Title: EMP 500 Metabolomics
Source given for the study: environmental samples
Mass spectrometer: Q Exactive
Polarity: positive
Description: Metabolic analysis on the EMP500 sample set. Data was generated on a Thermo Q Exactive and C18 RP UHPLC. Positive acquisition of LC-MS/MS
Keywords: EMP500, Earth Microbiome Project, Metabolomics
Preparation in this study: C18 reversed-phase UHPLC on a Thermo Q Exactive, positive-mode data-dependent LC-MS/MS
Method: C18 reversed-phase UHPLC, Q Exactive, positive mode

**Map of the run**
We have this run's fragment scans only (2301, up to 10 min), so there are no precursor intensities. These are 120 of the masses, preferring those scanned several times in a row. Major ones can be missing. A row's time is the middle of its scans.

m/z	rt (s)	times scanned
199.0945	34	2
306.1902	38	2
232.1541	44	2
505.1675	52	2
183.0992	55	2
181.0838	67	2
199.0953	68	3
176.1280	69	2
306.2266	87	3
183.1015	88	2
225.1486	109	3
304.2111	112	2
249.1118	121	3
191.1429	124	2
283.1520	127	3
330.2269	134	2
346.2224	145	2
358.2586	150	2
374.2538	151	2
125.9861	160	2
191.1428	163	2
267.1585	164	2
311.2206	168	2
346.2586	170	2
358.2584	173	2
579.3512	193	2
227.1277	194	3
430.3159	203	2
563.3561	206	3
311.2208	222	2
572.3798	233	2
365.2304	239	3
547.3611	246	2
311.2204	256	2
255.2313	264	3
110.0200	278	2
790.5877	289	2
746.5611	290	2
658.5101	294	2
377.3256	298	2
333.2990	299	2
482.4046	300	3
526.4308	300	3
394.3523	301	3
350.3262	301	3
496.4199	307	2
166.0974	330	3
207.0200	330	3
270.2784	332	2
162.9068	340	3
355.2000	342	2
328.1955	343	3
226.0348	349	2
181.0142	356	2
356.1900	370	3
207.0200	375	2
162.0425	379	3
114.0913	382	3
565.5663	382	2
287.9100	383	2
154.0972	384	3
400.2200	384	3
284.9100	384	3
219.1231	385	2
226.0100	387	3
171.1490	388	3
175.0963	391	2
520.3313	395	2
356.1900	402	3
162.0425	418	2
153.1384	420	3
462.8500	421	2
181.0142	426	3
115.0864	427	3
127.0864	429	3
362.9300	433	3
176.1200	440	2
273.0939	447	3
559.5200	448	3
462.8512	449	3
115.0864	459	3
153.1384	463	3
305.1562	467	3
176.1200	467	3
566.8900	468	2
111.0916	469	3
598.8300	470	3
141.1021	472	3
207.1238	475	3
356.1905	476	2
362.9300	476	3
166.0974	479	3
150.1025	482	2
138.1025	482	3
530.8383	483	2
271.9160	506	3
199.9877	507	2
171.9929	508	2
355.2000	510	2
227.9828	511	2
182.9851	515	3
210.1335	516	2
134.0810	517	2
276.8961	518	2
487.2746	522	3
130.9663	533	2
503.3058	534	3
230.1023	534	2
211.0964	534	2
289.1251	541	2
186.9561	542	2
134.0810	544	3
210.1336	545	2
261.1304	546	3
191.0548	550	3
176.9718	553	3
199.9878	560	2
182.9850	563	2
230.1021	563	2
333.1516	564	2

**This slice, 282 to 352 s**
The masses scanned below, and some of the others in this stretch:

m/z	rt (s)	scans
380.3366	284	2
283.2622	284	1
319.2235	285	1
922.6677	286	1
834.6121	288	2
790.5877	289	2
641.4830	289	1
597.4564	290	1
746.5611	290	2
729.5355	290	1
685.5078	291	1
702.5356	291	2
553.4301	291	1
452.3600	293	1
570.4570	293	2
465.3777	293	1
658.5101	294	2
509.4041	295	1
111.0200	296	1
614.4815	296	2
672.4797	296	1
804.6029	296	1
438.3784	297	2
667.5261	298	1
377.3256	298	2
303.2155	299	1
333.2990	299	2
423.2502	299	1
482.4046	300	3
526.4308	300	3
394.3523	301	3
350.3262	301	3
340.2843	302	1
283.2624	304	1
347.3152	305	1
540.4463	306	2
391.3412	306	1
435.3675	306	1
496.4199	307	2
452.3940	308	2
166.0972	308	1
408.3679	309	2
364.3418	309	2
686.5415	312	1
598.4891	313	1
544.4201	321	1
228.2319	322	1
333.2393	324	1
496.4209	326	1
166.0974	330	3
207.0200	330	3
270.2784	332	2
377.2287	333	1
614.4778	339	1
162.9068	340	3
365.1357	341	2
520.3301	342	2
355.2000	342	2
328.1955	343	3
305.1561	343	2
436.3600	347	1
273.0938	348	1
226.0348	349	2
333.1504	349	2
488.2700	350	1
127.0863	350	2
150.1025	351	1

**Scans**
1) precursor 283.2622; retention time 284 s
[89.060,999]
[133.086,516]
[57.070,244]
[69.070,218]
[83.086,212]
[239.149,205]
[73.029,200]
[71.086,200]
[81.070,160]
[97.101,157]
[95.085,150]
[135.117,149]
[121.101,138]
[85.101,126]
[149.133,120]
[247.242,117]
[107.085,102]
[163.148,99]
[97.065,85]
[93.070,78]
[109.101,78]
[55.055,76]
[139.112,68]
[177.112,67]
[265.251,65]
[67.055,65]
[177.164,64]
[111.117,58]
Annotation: Composition C18H35O2+; not identified further.
Fragment ions:
- m/z 265.251 C18H33O+ loss of H2O
- m/z 247.242 C18H31+ loss of 2 H2O
- m/z 149.133 C11H17+
- m/z 139.112 C9H15O+
- m/z 135.117 C10H15+
- m/z 121.101 C9H13+
- m/z 111.117 C8H15+
- m/z 109.101 C8H13+
- m/z 107.085 C8H11+
- m/z 97.101 C7H13+
- m/z 97.065 C6H9O+
- m/z 95.085 C7H11+
- m/z 93.070 C7H9+
- m/z 85.101 C6H13+
- m/z 83.086 C6H11+
- m/z 81.070 C6H9+
- m/z 73.029 C3H5O2+
- m/z 71.086 C5H11+
- m/z 69.070 C5H9+
- m/z 67.055 C5H7+
- m/z 57.070 C4H9+
- m/z 55.055 C4H7+

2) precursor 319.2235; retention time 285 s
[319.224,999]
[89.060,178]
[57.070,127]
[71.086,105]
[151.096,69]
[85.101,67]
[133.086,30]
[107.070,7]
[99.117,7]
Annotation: Composition C18H32NaO3+; not identified further. This ion alone may not settle the call.
Fragment ions:
- m/z 319.224 C18H32NaO3+ precursor
- m/z 107.070 C4H11O3+
- m/z 99.117 C7H15+
- m/z 85.101 C6H13+
- m/z 71.086 C5H11+
- m/z 57.070 C4H9+

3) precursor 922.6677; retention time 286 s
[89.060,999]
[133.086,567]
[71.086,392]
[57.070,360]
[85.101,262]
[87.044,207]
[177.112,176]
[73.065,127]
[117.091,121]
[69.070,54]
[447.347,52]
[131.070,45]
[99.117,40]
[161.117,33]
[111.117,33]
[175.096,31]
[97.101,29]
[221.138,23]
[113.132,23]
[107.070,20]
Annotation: [M+NH4]+ of C45H92O17; a weak lead is CCCCCCCCCCCCCOCCOCCOCCOCCOCCOCCOCCOCCOCCOCCOCCOCCOCCOCCOCCOCCO or something close to it.
Fragment ions:
- m/z 447.347 C28H47O4+
- m/z 177.112 C8H17O4+
- m/z 133.086 C6H13O3+
- m/z 131.070 C6H11O3+
- m/z 117.091 C6H13O2+
- m/z 99.117 C7H15+
- m/z 89.060 C4H9O2+
- m/z 87.044 C4H7O2+
- m/z 85.101 C6H13+
- m/z 73.065 C4H9O+
- m/z 71.086 C5H11+
- m/z 69.070 C5H9+
- m/z 57.070 C4H9+
Possible structures for C45H92O17 [M+NH4]+ (probability):
- CCCCCCCCCCCCCOCCOCCOCCOCCOCCOCCOCCOCCOCCOCCOCCOCCOCCOCCOCCOCCO (0.33)
- CC(C)CCCCCCCCCCOCCOCCOCCOCCOCCOCCOCCOCCOCCOCCOCCOCCOCCOCCOCCOCCO (0.09)
- none of these (0.58)

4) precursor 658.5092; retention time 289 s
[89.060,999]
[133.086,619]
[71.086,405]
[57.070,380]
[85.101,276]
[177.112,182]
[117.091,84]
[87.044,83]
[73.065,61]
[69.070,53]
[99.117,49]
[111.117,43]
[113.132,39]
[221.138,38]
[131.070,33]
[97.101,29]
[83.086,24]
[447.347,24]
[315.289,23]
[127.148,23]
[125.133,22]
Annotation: [M+NH4]+ of C33H68O11; a weak lead is C13-Alcohol-10-ethoxylate, CCCCCCCCCCCCCOCCOCCOCCOCCOCCOCCOCCOCCOCCOCCO or something close to it. Likely class: Organooxygen compounds.
Fragment ions:
- m/z 177.112 C8H17O4+
- m/z 133.086 C6H13O3+
- m/z 117.091 C6H13O2+
- m/z 111.117 C8H15+
- m/z 99.117 C7H15+
- m/z 89.060 C4H9O2+
- m/z 87.044 C4H7O2+
- m/z 85.101 C6H13+
- m/z 73.065 C4H9O+
- m/z 71.086 C5H11+
- m/z 69.070 C5H9+
- m/z 57.070 C4H9+
Possible structures for C33H68O11 [M+NH4]+ (probability):
- C13-Alcohol-10-ethoxylate, CCCCCCCCCCCCCOCCOCCOCCOCCOCCOCCOCCOCCOCCOCCO (0.38)
- CC(C)CCCCCCCCCCOCCOCCOCCOCCOCCOCCOCCOCCOCCOCCO (0.04)
- none of these (0.58)

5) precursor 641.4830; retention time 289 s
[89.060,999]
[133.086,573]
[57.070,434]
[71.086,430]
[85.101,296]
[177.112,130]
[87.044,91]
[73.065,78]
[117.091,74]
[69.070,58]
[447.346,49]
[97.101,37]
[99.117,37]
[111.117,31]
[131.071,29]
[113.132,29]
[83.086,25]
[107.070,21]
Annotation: Appears at about the same time as scan 4, and the two masses fit one molecule, C33H68O11, as [M+NH4]+ there and [M+H]+ here. That would make the ion C33H69O11+.
Fragment ions:
- m/z 177.112 C8H17O4+
- m/z 133.086 C6H13O3+
- m/z 117.091 C6H13O2+
- m/z 89.060 C4H9O2+
- m/z 87.044 C4H7O2+
- m/z 85.101 C6H13+
- m/z 73.065 C4H9O+
- m/z 71.086 C5H11+
- m/z 69.070 C5H9+
- m/z 57.070 C4H9+

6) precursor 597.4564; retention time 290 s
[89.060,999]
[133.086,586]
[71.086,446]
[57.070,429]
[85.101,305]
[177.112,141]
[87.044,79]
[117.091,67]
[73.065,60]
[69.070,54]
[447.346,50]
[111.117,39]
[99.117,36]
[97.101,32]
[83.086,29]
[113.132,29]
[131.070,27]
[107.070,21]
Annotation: C31H65O10+; most likely C31H64O10 as [M+H]+. No structure assigned. Likely class: Organooxygen compounds.
Fragment ions:
- m/z 177.112 C8H17O4+
- m/z 133.086 C6H13O3+
- m/z 117.091 C6H13O2+
- m/z 89.060 C4H9O2+
- m/z 87.044 C4H7O2+
- m/z 85.101 C6H13+
- m/z 73.065 C4H9O+
- m/z 71.086 C5H11+
- m/z 69.070 C5H9+
- m/z 57.070 C4H9+
Possible structures for C31H64O10 [M+H]+ (probability):
- CCCCCCCCCCCCCOCCOCCOCCOCCOCCOCCOCCOCCOCCO (0.29)
- CC(C)CCCCCCCCCCOCCOCCOCCOCCOCCOCCOCCOCCOCCO (0.06)
- CCCCCCCCCCC(C)COCCOCCOCCOCCOCCOCCOCCOCCOCCO (0.03)
- none of these (0.62)

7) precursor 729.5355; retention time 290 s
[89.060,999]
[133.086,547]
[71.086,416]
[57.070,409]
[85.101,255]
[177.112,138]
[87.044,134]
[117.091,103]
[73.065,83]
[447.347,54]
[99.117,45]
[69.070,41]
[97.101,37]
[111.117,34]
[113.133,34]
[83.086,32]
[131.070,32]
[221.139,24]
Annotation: C37H77O13+; most likely C37H76O13 as [M+H]+. No structure assigned. Likely class: Organooxygen compounds.
Fragment ions:
- m/z 177.112 C8H17O4+
- m/z 133.086 C6H13O3+
- m/z 117.091 C6H13O2+
- m/z 99.117 C7H15+
- m/z 89.060 C4H9O2+
- m/z 87.044 C4H7O2+
- m/z 85.101 C6H13+
- m/z 73.065 C4H9O+
- m/z 71.086 C5H11+
- m/z 69.070 C5H9+
- m/z 57.070 C4H9+

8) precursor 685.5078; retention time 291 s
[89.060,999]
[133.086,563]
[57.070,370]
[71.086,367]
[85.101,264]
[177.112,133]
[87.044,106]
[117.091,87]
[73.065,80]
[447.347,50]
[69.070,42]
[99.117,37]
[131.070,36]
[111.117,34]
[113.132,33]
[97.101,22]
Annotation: C35H73O12+; most likely C35H72O12 as [M+H]+. No structure assigned. Likely class: Organooxygen compounds.
Fragment ions:
- m/z 177.112 C8H17O4+
- m/z 133.086 C6H13O3+
- m/z 117.091 C6H13O2+
- m/z 89.060 C4H9O2+
- m/z 87.044 C4H7O2+
- m/z 85.101 C6H13+
- m/z 73.065 C4H9O+
- m/z 71.086 C5H11+
- m/z 69.070 C5H9+
- m/z 57.070 C4H9+

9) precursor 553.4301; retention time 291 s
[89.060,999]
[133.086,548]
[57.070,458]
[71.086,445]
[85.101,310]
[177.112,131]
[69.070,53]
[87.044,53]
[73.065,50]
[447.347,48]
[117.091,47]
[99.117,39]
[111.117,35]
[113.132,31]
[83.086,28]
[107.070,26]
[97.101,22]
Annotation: C29H61O9+; most likely C29H60O9 as [M+H]+. No structure assigned. Likely class: Organooxygen compounds.
Fragment ions:
- m/z 177.112 C8H17O4+
- m/z 133.086 C6H13O3+
- m/z 117.091 C6H13O2+
- m/z 89.060 C4H9O2+
- m/z 87.044 C4H7O2+
- m/z 85.101 C6H13+
- m/z 73.065 C4H9O+
- m/z 71.086 C5H11+
- m/z 69.070 C5H9+
- m/z 57.070 C4H9+
Possible structures for C29H60O9 [M+H]+ (probability):
- CCCCCCCCCCCCCOCCOCCOCCOCCOCCOCCOCCOCCO (0.27)
- CCCCCCC(C)CCCCCOCCOCCOCCOCCOCCOCCOCCOCCO (in silico) (0.03)
- none of these (0.70)

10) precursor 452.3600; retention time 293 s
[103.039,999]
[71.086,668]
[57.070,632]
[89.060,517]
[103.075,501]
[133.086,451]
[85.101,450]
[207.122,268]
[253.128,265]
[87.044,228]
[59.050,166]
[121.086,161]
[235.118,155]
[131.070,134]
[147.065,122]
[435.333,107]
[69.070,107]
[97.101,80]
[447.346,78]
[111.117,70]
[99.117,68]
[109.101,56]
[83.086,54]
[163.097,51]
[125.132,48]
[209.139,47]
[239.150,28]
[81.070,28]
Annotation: C23H50NO7+; most likely C23H46O7 as [M+NH4]+. No structure assigned. Likely class: Carboxylic acids and derivatives.
Fragment ions:
- m/z 435.333 C23H47O7+ loss of NH3
- m/z 253.128 C10H21O7+
- m/z 235.118 C10H19O6+
- m/z 209.139 C9H21O5+
- m/z 207.122 C9H19O5+
- m/z 163.097 C7H15O4+
- m/z 147.065 C6H11O4+
- m/z 133.086 C6H13O3+
- m/z 131.070 C6H11O3+
- m/z 125.132 C9H17+
- m/z 121.086 C5H13O3+
- m/z 111.117 C8H15+
- m/z 109.101 C8H13+
- m/z 103.075 C5H11O2+
- m/z 103.039 C4H7O3+
- m/z 99.117 C7H15+
- m/z 97.101 C7H13+
- m/z 89.060 C4H9O2+
- m/z 87.044 C4H7O2+
- m/z 85.101 C6H13+
- m/z 83.086 C6H11+
- m/z 71.086 C5H11+
- m/z 69.070 C5H9+
- m/z 59.050 C3H7O+
- m/z 57.070 C4H9+

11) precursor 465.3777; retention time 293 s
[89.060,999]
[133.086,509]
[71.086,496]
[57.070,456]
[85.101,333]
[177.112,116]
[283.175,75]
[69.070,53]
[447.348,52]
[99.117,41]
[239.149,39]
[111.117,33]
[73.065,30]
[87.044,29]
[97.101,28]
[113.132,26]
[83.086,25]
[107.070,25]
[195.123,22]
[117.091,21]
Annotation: C25H53O7+; most likely C25H52O7 as [M+H]+. No structure assigned. Likely class: Organooxygen compounds.
Fragment ions:
- m/z 283.175 C12H27O7+
- m/z 99.117 C7H15+
- m/z 85.101 C6H13+
- m/z 71.086 C5H11+
- m/z 69.070 C5H9+
- m/z 57.070 C4H9+

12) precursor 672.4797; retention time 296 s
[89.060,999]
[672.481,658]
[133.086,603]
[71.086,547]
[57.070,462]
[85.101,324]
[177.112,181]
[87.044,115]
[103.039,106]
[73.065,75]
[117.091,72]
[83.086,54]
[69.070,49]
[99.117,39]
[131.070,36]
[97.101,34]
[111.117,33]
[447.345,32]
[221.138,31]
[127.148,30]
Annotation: Small ions: 103.039 C4H7O3+, 89.060 C4H9O2+, 87.044 C4H7O2+, 85.101 C6H13+, 83.086 C6H11+, 73.065 C4H9O+, 71.086 C5H11+, 57.070 C4H9+.

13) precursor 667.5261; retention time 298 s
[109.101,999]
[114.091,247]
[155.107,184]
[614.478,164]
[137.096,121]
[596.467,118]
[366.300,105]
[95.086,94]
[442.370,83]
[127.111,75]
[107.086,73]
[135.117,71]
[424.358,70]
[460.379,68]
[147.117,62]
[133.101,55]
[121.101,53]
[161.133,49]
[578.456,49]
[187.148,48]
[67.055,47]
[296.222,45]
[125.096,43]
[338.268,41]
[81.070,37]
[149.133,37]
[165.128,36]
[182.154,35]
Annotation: Small ions: 147.117 C11H15+, 135.117 C10H15+, 133.101 C10H13+, 121.101 C9H13+, 109.101 C8H13+, 107.086 C8H11+, 95.086 C7H11+. Ranked ion formulas (unconfirmed): C38H71N2O7+, score 0.27.

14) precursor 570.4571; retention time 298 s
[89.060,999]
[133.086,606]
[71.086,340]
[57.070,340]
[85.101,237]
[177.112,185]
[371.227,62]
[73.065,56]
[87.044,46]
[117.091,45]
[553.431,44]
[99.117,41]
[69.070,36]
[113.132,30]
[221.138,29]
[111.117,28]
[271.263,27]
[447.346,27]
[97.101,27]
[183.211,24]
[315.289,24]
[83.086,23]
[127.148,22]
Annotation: Elutes with scan 9, and together they fit one molecule, C29H60O9, as [M+H]+ there and [M+NH4]+ here. [M+NH4]+ of C29H60O9; a weak lead is CCCCCCCCCCCCCOCCOCCOCCOCCOCCOCCOCCOCCO or something close to it. Likely class: Organooxygen compounds.
Fragment ions:
- m/z 553.431 C29H61O9+ loss of NH3
- m/z 371.227 C16H35O9+
- m/z 177.112 C8H17O4+
- m/z 133.086 C6H13O3+
- m/z 117.091 C6H13O2+
- m/z 99.117 C7H15+
- m/z 89.060 C4H9O2+
- m/z 87.044 C4H7O2+
- m/z 85.101 C6H13+
- m/z 73.065 C4H9O+
- m/z 71.086 C5H11+
- m/z 57.070 C4H9+
Possible structures for C29H60O9 [M+NH4]+ (probability):
- CCCCCCCCCCCCCOCCOCCOCCOCCOCCOCCOCCOCCO (0.41)
- CC(C)CCCCCCCCCCOCCOCCOCCOCCOCCOCCOCCOCCO (0.10)
- none of these (0.49)

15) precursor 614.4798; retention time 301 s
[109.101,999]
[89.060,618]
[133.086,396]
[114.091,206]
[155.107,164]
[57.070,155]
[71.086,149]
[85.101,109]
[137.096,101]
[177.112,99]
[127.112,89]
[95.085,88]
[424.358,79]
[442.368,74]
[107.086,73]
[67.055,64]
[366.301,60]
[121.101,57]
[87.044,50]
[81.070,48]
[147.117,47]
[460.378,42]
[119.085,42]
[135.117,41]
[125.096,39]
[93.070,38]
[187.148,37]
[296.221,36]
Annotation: Tentative composition C38H64NO5+.
Fragment ions:
- m/z 460.378 C29H50NO3+
- m/z 442.368 C29H48NO2+
- m/z 424.358 C29H46NO+
- m/z 366.301 C22H40NO3+
- m/z 155.107 C9H15O2+
- m/z 147.117 C11H15+
- m/z 137.096 C9H13O+
- m/z 135.117 C10H15+
- m/z 127.112 C8H15O+
- m/z 121.101 C9H13+
- m/z 119.085 C9H11+
- m/z 114.091 C6H12NO+
- m/z 109.101 C8H13+
- m/z 107.086 C8H11+
- m/z 95.085 C7H11+
- m/z 87.044 C4H7O2+
- m/z 85.101 C6H13+
- m/z 81.070 C6H9+
- m/z 71.086 C5H11+
- m/z 67.055 C5H7+
- m/z 57.070 C4H9+

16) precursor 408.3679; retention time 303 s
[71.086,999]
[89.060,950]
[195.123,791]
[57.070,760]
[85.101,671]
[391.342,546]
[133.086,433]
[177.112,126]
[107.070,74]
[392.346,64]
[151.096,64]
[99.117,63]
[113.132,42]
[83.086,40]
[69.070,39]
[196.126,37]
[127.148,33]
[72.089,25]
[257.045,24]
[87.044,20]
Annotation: [M+NH4]+ of C22H46O5; a weak lead is 2-[2-[2-(2-tetradecoxyethoxy)ethoxy]ethoxy]ethanol, CCCCCCCCCCCCCCOCCOCCOCCOCCO or something close to it. Likely class: Organooxygen compounds.
Fragment ions:
- m/z 391.342 C22H47O5+ loss of NH3
- m/z 195.123 C8H19O5+
- m/z 151.096 C6H15O4+
- m/z 113.132 C8H17+
- m/z 107.070 C4H11O3+
- m/z 99.117 C7H15+
- m/z 85.101 C6H13+
- m/z 71.086 C5H11+
- m/z 57.070 C4H9+

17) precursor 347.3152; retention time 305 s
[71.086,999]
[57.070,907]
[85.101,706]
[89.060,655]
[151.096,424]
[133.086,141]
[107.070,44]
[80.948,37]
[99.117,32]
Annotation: [M+H]+ of C20H42O4; probably 2-[2-(2-tetradecoxyethoxy)ethoxy]ethanol, CCCCCCCCCCCCCCOCCOCCOCCO or a near isomer. Likely class: Organooxygen compounds.
Fragment ions:
- m/z 151.096 C6H15O4+
- m/z 107.070 C4H11O3+
- m/z 85.101 C6H13+
- m/z 71.086 C5H11+
- m/z 57.070 C4H9+

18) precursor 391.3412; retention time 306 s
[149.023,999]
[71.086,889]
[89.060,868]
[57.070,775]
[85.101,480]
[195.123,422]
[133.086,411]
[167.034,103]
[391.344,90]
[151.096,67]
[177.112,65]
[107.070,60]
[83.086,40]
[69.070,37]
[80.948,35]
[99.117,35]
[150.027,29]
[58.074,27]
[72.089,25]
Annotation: Comes out with scan 16, and together they fit one molecule, C22H46O5, as [M+NH4]+ there and [M+H]+ here. That would make the ion C22H47O5+.
Fragment ions:
- m/z 391.344 C22H47O5+ precursor
- m/z 195.123 C8H19O5+
- m/z 151.096 C6H15O4+
- m/z 107.070 C4H11O3+
- m/z 85.101 C6H13+
- m/z 71.086 C5H11+
- m/z 57.070 C4H9+

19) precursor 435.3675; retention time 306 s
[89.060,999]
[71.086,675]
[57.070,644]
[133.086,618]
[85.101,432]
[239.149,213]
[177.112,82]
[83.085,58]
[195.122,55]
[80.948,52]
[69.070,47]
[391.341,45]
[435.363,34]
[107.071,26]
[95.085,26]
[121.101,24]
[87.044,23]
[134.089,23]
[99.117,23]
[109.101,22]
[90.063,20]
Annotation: [M+H]+ of C24H50O6; a weak lead is CCCCCCCCCCCCCCOCCOCCOCCOCCOCCO or something close to it. Likely class: Organooxygen compounds.
Fragment ions:
- m/z 435.363 C24H51O6+ precursor
- m/z 391.341 C22H47O5+ loss of C2H4O
- m/z 239.149 C10H23O6+
- m/z 195.122 C8H19O5+
- m/z 85.101 C6H13+
- m/z 83.085 C6H11+
- m/z 71.086 C5H11+
- m/z 69.070 C5H9+
- m/z 57.070 C4H9+

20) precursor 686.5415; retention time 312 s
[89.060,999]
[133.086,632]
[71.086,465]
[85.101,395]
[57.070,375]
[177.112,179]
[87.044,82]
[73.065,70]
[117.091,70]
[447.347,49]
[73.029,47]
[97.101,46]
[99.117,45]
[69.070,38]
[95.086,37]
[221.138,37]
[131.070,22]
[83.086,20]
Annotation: [M+NH4]+ of C35H72O11; a weak lead is CCCCCCCCCCCCCCCOCCOCCOCCOCCOCCOCCOCCOCCOCCOCCO or something close to it. Likely class: Organooxygen compounds.
Fragment ions:
- m/z 177.112 C8H17O4+
- m/z 133.086 C6H13O3+
- m/z 117.091 C6H13O2+
- m/z 99.117 C7H15+
- m/z 97.101 C7H13+
- m/z 89.060 C4H9O2+
- m/z 87.044 C4H7O2+
- m/z 85.101 C6H13+
- m/z 73.065 C4H9O+
- m/z 73.029 C3H5O2+
- m/z 71.086 C5H11+
- m/z 57.070 C4H9+
Possible structures for C35H72O11 [M+NH4]+ (probability):
- CCCCCCCCCCCCCCCOCCOCCOCCOCCOCCOCCOCCOCCOCCOCCO (0.40)
- none of these (0.60)

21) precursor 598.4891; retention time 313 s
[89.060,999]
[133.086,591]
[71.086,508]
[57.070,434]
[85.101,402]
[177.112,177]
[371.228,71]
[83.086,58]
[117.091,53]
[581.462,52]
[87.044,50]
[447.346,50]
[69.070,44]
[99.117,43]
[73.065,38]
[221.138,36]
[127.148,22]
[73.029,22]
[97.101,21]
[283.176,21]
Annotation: [M+NH4]+ of C31H64O9; a weak lead is CCCCCCCCCCCCCCCOCCOCCOCCOCCOCCOCCOCCOCCO or something close to it. Likely class: Organooxygen compounds.
Fragment ions:
- m/z 581.462 C31H65O9+ loss of NH3
- m/z 371.228 C16H35O9+
- m/z 117.091 C6H13O2+
- m/z 99.117 C7H15+
- m/z 87.044 C4H7O2+
- m/z 85.101 C6H13+
- m/z 83.086 C6H11+
- m/z 71.086 C5H11+
- m/z 69.070 C5H9+
- m/z 57.070 C4H9+

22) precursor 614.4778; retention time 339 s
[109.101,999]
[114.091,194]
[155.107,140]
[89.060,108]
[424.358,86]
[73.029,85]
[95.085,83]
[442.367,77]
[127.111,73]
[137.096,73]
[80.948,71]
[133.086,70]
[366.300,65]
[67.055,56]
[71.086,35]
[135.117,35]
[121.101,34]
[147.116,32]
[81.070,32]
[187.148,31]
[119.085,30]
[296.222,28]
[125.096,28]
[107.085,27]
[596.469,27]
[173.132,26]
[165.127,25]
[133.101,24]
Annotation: Tentative composition C38H64NO5+.
Fragment ions:
- m/z 442.367 C29H48NO2+
- m/z 424.358 C29H46NO+
- m/z 366.300 C22H40NO3+
- m/z 155.107 C9H15O2+
- m/z 137.096 C9H13O+
- m/z 127.111 C8H15O+
- m/z 114.091 C6H12NO+
- m/z 109.101 C8H13+
- m/z 95.085 C7H11+
- m/z 73.029 C3H5O2+
- m/z 67.055 C5H7+

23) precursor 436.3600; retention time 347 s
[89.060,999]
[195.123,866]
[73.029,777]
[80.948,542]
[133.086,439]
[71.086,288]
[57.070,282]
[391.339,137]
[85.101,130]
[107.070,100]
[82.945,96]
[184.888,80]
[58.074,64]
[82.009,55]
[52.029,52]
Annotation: C23H50NO6+; most likely C23H46O6 as [M+NH4]+. No structure assigned. Likely class: Carboxylic acids and derivatives.
Fragment ions:
- m/z 195.123 C8H19O5+
- m/z 107.070 C4H11O3+
- m/z 85.101 C6H13+
- m/z 73.029 C3H5O2+
- m/z 71.086 C5H11+
- m/z 57.070 C4H9+
Possible structures for C23H46O6 [M+NH4]+ (probability):
- CCCCCCCCCCCCCCOCCOCCOCCOCCOC=O (in silico) (0.21)
- none of these (0.79)

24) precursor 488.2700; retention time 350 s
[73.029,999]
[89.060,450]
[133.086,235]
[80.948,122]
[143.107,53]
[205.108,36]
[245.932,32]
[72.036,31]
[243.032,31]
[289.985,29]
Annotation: Tentative composition C20H42NO12+.
Fragment ions:
- m/z 143.107 C8H15O2+
- m/z 133.086 C6H13O3+
- m/z 89.060 C4H9O2+
- m/z 73.029 C3H5O2+
Possible structures for C20H38O12 [M+NH4]+ (probability):
- O=COCCOCCOCCOCCOCCOCCOCCOCCOCCOC=O (in silico) (0.12)
- O=C(O)CCOCCOCCOCCOCCOCCOCCOCCOCCC(=O)O (0.07)
- none of these (0.81)

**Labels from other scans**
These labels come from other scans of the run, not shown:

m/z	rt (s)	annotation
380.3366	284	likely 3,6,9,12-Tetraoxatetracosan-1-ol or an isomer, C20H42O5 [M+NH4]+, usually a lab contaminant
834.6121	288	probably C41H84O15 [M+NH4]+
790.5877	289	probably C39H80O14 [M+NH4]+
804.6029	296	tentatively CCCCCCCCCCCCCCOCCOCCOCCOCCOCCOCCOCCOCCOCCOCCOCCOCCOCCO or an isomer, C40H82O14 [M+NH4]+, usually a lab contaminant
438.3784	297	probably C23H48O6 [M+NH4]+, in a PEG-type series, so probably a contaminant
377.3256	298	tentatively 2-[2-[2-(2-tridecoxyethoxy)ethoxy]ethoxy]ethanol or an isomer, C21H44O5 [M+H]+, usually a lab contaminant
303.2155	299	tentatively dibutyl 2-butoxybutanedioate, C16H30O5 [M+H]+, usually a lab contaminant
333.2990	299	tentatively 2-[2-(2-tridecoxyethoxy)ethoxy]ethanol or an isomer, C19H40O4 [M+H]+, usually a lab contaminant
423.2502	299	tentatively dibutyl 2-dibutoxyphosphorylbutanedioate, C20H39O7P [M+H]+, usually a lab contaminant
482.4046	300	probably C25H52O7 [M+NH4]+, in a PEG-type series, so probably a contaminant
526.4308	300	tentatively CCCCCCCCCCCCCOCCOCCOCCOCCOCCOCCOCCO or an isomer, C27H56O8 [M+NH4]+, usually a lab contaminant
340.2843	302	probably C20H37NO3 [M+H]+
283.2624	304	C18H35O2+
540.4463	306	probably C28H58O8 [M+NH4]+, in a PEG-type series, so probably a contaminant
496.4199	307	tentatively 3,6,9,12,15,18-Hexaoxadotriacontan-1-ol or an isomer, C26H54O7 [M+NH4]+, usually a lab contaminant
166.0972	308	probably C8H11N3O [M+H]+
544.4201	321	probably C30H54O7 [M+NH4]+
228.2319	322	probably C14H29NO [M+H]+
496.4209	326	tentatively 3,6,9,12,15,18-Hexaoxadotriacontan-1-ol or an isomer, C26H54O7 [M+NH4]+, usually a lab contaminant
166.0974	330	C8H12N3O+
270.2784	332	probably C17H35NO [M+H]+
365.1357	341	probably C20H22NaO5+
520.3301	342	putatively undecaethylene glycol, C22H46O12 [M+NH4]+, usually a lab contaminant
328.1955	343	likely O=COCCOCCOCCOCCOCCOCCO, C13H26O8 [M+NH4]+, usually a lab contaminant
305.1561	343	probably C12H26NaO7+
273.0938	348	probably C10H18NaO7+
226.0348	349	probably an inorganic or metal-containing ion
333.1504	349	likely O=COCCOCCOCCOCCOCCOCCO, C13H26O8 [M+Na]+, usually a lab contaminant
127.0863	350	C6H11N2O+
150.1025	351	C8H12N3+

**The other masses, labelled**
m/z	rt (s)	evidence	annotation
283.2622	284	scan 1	C18H35O2+
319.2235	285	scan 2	probably C18H32NaO3+
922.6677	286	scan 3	tentatively CCCCCCCCCCCCCOCCOCCOCCOCCOCCOCCOCCOCCOCCOCCOCCOCCOCCOCCOCCOCCO or an isomer, C45H92O17 [M+NH4]+, usually a lab contaminant
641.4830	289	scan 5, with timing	probably [M+H]+ of the molecule that gives 658.5101 (tentatively C13-Alcohol-10-ethoxylate or an isomer), usually a lab contaminant
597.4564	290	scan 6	probably C31H64O10 [M+H]+, in a PEG-type series, so probably a contaminant
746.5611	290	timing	probably [M+NH4]+ of the molecule that gives 729.5355 (C37H76O13), in a PEG-type series, so probably a contaminant
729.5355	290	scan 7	probably C37H76O13 [M+H]+, in a PEG-type series, so probably a contaminant
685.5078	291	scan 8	probably C35H72O12 [M+H]+, in a PEG-type series, so probably a contaminant
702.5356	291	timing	probably [M+NH4]+ of the molecule that gives 685.5078 (C35H72O12), in a PEG-type series, so probably a contaminant
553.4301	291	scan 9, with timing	probably [M+H]+ of the molecule that gives 570.4570 (tentatively CCCCCCCCCCCCCOCCOCCOCCOCCOCCOCCOCCOCCO or an isomer), usually a lab contaminant
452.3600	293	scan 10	probably C23H46O7 [M+NH4]+
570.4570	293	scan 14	tentatively CCCCCCCCCCCCCOCCOCCOCCOCCOCCOCCOCCOCCO or an isomer, C29H60O9 [M+NH4]+, usually a lab contaminant
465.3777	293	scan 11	probably C25H52O7 [M+H]+, in a PEG-type series, so probably a contaminant
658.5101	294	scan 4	tentatively C13-Alcohol-10-ethoxylate or an isomer, C33H68O11 [M+NH4]+, usually a lab contaminant
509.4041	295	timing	probably [M+H]+ of the molecule that gives 526.4308 (tentatively CCCCCCCCCCCCCOCCOCCOCCOCCOCCOCCOCCO or an isomer), usually a lab contaminant
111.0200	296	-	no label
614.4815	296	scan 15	tentatively C38H64NO5+
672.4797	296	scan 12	no label
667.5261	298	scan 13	no label
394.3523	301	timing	probably [M+NH4]+ of the molecule that gives 377.3256 (C21H44O5), usually a lab contaminant
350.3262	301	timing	probably [M+NH4]+ of the molecule that gives 333.2990 (tentatively 2-[2-(2-tridecoxyethoxy)ethoxy]ethanol or an isomer), usually a lab contaminant
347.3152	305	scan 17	likely 2-[2-(2-tetradecoxyethoxy)ethoxy]ethanol or an isomer, C20H42O4 [M+H]+, usually a lab contaminant
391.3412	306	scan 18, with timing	probably [M+H]+ of the molecule that gives 408.3679 (C22H46O5), usually a lab contaminant
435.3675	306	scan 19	tentatively CCCCCCCCCCCCCCOCCOCCOCCOCCOCCO or an isomer, C24H50O6 [M+H]+, usually a lab contaminant
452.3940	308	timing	probably [M+NH4]+ of the molecule that gives 435.3675 (tentatively CCCCCCCCCCCCCCOCCOCCOCCOCCOCCO or an isomer), usually a lab contaminant
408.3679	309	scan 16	tentatively 2-[2-[2-(2-tetradecoxyethoxy)ethoxy]ethoxy]ethanol or an isomer, C22H46O5 [M+NH4]+, usually a lab contaminant
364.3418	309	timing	probably [M+NH4]+ of the molecule that gives 347.3152 (likely 2-[2-(2-tetradecoxyethoxy)ethoxy]ethanol or an isomer), usually a lab contaminant
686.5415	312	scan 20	tentatively CCCCCCCCCCCCCCCOCCOCCOCCOCCOCCOCCOCCOCCOCCOCCO or an isomer, C35H72O11 [M+NH4]+, usually a lab contaminant
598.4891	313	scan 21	tentatively CCCCCCCCCCCCCCCOCCOCCOCCOCCOCCOCCOCCOCCO or an isomer, C31H64O9 [M+NH4]+, usually a lab contaminant
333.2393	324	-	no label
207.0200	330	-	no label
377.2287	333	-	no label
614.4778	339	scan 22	tentatively C38H64NO5+
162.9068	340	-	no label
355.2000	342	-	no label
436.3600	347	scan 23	probably C23H46O6 [M+NH4]+
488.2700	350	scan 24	tentatively C20H42NO12+

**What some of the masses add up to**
- At 290 s, 2 masses probably come from one molecule, C37H76O13, in a PEG-type series, so probably a contaminant: 729.5355 [M+H]+ and 746.5611 [M+NH4]+.
- At 291 s, 2 masses probably come from one molecule, C35H72O12, in a PEG-type series, so probably a contaminant: 685.5078 [M+H]+ and 702.5356 [M+NH4]+.
- At 293 s, 2 masses probably come from one molecule, tentatively CCCCCCCCCCCCCOCCOCCOCCOCCOCCOCCOCCOCCO or an isomer (C29H60O9), usually a lab contaminant: 570.4570 [M+NH4]+ and 553.4301 [M+H]+.
- At 294 s, 2 masses probably come from one molecule, tentatively C13-Alcohol-10-ethoxylate or an isomer (C33H68O11), usually a lab contaminant: 658.5101 [M+NH4]+ and 641.4830 [M+H]+.
- At 298 s, 2 masses probably come from one molecule, tentatively 2-[2-[2-(2-tridecoxyethoxy)ethoxy]ethoxy]ethanol or an isomer (C21H44O5), usually a lab contaminant: 377.3256 [M+H]+ and 394.3523 [M+NH4]+.
- At 299 s, 2 masses probably come from one molecule, tentatively 2-[2-(2-tridecoxyethoxy)ethoxy]ethanol or an isomer (C19H40O4), usually a lab contaminant: 333.2990 [M+H]+ and 350.3262 [M+NH4]+.
- At 300 s, 2 masses probably come from one molecule, tentatively CCCCCCCCCCCCCOCCOCCOCCOCCOCCOCCOCCO or an isomer (C27H56O8), usually a lab contaminant: 526.4308 [M+NH4]+ and 509.4041 [M+H]+.
- At 305 s, 2 masses probably come from one molecule, likely 2-[2-(2-tetradecoxyethoxy)ethoxy]ethanol or an isomer (C20H42O4), usually a lab contaminant: 347.3152 [M+H]+ and 364.3418 [M+NH4]+.
- At 306 s, 2 masses probably come from one molecule, tentatively CCCCCCCCCCCCCCOCCOCCOCCOCCOCCO or an isomer (C24H50O6), usually a lab contaminant: 435.3675 [M+H]+ and 452.3940 [M+NH4]+.
- At 309 s, 2 masses probably come from one molecule, tentatively 2-[2-[2-(2-tetradecoxyethoxy)ethoxy]ethoxy]ethanol or an isomer (C22H46O5), usually a lab contaminant: 408.3679 [M+NH4]+ and 391.3412 [M+H]+.